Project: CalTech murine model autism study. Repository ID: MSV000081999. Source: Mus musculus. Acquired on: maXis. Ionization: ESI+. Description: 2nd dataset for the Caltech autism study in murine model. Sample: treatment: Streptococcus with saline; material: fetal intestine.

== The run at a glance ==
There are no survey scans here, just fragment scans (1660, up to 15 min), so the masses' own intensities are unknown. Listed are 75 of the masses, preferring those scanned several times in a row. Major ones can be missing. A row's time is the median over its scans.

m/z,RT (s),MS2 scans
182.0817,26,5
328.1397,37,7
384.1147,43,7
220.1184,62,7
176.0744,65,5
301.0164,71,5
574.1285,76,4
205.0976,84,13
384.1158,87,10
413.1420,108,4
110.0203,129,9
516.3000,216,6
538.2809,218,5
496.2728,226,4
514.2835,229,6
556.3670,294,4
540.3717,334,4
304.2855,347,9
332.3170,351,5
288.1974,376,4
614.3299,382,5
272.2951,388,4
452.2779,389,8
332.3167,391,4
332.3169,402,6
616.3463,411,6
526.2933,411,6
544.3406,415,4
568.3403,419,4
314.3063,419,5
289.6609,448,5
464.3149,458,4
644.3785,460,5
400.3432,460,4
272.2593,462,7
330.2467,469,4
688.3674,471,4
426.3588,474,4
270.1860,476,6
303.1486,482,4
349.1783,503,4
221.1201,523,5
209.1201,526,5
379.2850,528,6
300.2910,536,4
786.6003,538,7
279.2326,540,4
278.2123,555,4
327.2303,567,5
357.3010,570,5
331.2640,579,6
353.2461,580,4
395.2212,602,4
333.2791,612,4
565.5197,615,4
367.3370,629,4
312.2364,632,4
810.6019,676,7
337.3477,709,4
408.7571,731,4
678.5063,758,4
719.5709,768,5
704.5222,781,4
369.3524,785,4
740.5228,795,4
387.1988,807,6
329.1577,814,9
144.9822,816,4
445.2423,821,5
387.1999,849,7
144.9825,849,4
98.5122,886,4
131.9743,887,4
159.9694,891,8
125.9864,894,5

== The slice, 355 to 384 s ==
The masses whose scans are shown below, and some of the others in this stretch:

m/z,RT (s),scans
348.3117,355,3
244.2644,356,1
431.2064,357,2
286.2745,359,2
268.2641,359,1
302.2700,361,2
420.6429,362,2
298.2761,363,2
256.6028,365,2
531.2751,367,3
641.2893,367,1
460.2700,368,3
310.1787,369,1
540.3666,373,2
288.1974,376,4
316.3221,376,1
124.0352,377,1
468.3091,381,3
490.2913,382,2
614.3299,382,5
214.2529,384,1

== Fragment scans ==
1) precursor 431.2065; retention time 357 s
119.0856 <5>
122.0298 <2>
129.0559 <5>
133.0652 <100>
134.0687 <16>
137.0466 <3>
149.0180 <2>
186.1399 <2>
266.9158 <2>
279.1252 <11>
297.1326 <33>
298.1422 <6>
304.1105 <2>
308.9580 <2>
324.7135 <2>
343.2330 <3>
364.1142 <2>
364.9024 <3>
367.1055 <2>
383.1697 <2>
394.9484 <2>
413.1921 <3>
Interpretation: Ion formula probably C24H31O7+. A better scan would help confirm this. Estimated probability 0.79.

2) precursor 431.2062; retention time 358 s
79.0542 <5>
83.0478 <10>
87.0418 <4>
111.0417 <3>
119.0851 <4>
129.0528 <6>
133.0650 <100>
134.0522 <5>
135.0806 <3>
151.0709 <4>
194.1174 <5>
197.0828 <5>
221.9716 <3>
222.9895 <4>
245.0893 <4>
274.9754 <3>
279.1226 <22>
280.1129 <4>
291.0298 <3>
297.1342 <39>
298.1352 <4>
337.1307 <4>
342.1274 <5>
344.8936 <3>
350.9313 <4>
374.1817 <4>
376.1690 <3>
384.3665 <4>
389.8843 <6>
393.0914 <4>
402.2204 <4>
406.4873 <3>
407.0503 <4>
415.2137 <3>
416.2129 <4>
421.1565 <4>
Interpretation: Assigned product ions: 297.1342 C15H21O6+, 279.1226 C15H19O5+, 133.0650 C9H9O+, 119.0851 C9H11+, 79.0542 C6H7+. Likely formula C24H30O7 ([M+H]+, ion C24H31O7+). Estimated probability 0.90.

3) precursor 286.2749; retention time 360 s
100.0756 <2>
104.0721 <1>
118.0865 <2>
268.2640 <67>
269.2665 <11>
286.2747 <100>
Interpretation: Likely formula C17H35NO2 ([M+H]+, ion C17H36NO2+). Estimated probability 0.91.

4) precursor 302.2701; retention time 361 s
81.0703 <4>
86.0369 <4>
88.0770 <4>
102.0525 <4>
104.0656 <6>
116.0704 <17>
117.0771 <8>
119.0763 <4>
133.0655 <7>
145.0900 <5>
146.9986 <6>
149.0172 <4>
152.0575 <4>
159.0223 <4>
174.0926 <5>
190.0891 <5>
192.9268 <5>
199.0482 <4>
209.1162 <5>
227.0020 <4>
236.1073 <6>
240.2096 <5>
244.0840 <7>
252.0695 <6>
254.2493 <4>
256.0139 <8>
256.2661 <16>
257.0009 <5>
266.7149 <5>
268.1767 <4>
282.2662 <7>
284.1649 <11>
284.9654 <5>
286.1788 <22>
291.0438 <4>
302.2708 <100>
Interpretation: Peaks explained: 254.2493 C16H32NO+, 116.0704 C5H10NO2+, 81.0703 C6H9+. Ion formula probably C17H36NO3+.

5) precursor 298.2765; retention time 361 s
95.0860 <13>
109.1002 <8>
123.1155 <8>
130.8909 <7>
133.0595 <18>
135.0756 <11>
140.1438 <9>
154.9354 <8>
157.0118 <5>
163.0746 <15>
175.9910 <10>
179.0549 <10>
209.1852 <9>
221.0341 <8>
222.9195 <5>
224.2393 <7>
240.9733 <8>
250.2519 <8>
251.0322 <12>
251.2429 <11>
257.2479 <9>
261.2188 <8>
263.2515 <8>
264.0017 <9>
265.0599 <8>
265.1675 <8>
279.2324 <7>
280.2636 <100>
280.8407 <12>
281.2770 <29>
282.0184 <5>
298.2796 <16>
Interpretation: Low-mass fragments fit 95.0860 C7H11+. No formula scored well. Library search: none.

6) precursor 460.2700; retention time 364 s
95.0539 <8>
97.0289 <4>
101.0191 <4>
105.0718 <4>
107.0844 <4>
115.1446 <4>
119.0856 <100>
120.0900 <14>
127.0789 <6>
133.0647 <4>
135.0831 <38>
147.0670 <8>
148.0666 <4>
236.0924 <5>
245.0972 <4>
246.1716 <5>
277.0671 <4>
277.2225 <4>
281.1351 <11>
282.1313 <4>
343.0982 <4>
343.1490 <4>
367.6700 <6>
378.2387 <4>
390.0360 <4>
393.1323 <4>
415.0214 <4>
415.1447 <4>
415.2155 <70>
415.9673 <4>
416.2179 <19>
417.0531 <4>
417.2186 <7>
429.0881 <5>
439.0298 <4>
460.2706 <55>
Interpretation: Low-mass fragments fit 147.0670 C7H7N4+, 119.0856 C9H11+. No formula scored well. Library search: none.

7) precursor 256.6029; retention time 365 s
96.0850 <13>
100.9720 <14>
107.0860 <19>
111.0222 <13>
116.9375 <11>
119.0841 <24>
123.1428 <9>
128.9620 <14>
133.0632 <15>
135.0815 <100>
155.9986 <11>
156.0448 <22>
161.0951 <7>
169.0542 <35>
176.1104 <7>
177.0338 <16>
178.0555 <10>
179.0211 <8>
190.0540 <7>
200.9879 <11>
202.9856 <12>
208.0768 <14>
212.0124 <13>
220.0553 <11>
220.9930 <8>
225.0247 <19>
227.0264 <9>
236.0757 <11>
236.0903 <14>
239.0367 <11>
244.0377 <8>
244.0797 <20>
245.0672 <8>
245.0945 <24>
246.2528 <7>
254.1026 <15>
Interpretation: No formula scored well. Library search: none.

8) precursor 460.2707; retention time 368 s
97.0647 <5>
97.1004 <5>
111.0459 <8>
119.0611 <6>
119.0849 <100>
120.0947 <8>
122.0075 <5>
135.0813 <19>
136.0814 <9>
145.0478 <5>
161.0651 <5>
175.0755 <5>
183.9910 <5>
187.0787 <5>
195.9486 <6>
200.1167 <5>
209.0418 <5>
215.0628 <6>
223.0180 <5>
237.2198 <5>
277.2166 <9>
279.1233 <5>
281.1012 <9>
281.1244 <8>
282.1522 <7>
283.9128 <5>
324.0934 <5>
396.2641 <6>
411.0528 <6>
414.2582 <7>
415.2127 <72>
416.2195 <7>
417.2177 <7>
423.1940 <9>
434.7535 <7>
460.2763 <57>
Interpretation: Neutral losses: C2H7N to 415.2127. Low-mass fragments fit 135.0813 C9H11O+, 119.0611 C7H7N2+. No formula scored well. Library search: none.

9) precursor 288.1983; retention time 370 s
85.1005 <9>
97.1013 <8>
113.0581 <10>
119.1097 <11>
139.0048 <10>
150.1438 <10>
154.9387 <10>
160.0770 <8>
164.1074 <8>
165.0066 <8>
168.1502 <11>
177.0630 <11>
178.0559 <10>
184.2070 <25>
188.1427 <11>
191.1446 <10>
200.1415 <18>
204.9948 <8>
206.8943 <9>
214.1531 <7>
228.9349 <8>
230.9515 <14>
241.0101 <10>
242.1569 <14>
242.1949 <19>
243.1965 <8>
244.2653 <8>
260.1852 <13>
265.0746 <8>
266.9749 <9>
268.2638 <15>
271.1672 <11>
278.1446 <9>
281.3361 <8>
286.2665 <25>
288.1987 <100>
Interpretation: Neutral losses: C2H6O to 242.1569. Ion formula probably C15H30NO2S+. A better scan would help confirm this.

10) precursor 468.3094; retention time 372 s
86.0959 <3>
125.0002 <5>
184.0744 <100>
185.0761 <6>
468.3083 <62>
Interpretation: Fragment formulas: 184.0744 C5H15NO4P+, 125.0002 C2H6O4P+. The ion is C22H47NO7P+. Estimated probability 1.00. Class: Glycerophospholipids.

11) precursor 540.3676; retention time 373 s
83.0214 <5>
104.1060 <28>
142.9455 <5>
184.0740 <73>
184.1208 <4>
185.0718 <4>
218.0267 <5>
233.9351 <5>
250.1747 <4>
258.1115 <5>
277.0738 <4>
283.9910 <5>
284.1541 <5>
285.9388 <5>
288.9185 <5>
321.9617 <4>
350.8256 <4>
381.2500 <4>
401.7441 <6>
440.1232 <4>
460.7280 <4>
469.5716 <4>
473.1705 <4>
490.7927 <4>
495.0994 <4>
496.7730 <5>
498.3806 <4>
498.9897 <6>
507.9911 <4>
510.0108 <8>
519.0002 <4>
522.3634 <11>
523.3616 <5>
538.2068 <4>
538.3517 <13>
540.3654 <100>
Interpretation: Ion formula probably C26H55NO8P+. Estimated probability 0.80.

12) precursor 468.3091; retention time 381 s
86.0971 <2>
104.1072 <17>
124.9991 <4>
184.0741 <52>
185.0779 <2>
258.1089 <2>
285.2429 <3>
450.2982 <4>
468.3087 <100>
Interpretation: Assigned product ions: 184.0741 C5H15NO4P+, 104.1072 C5H14NO+. [M+H]+ of LPC 14:0, C22H46NO7P (rule-based lipid annotation).

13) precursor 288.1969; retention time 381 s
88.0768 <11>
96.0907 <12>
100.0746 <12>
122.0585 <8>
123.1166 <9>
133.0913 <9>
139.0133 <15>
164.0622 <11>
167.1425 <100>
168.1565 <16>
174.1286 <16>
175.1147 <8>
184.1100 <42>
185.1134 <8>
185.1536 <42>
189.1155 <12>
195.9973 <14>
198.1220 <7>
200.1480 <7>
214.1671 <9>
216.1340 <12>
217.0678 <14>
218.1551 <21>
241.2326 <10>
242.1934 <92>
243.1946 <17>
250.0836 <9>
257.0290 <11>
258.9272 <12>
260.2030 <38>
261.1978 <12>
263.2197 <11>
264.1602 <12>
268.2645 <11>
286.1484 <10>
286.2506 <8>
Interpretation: Neutral losses: CO to 260.2030. Ion formula probably C18H26NO2+. A better scan would help confirm this.

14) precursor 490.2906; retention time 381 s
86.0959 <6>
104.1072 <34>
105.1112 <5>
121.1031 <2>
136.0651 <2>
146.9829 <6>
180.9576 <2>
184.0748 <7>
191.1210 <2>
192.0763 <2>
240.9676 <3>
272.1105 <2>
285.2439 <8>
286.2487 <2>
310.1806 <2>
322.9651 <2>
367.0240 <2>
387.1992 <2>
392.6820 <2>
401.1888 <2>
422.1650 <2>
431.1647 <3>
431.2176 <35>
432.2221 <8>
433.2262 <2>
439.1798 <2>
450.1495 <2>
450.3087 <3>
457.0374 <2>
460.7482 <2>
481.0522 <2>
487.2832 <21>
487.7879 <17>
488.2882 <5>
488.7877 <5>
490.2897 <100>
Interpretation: Appears at about the same time as scan 12, and together they fit one molecule, C22H46NO7P, as [M+H]+ there and [M+Na]+ here. Fragment formulas: 431.2176 C19H37NaO7P+, 285.2439 C17H33O3+, 104.1072 C5H14NO+, 86.0959 C5H12N+. Lipid LPC 14:0 (C22H46NO7P, [M+Na]+); chains and positions are not fixed. Estimated probability 0.96.

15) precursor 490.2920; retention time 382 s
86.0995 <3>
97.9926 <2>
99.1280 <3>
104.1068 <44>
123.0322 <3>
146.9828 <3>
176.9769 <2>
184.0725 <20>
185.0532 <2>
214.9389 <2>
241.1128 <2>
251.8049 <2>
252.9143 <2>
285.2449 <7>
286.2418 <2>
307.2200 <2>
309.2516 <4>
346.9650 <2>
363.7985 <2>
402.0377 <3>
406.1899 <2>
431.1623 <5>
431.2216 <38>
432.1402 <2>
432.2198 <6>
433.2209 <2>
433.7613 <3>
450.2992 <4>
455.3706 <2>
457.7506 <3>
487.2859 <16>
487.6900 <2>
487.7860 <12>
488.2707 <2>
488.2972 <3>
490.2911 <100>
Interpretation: Elutes with scan 12, and together they fit one molecule, C22H46NO7P, as [M+H]+ there and [M+Na]+ here. Fragment formulas: 450.2992 C22H45NO6P+, 146.9828 C2H5NaO4P+, 104.1068 C5H14NO+. Lipid LPC 14:0 (C22H46NO7P, [M+Na]+); chains and positions are not fixed.

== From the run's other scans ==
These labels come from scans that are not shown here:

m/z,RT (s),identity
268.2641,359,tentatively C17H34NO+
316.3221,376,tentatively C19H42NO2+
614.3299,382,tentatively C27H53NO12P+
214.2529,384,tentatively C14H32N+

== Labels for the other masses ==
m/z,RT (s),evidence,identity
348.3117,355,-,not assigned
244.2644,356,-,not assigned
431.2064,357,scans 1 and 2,probably C24H30O7 [M+H]+
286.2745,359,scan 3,probably C17H35NO2 [M+H]+
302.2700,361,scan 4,tentatively C17H36NO3+
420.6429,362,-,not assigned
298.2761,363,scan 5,not assigned
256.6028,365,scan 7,not assigned
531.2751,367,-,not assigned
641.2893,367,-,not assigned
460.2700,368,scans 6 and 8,not assigned
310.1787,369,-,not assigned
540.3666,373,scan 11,tentatively C26H55NO8P+
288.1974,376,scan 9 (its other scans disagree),tentatively C15H30NO2S+
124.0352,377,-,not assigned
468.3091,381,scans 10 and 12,"LPC 14:0, C22H46NO7P [M+H]+"
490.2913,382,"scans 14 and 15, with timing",probably [M+Na]+ of the molecule that gives 468.3091 (LPC 14:0)

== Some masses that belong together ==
- At 381 s, 2 masses probably come from one molecule, LPC 14:0 (C22H46NO7P): 468.3091 [M+H]+ and 490.2913 [M+Na]+.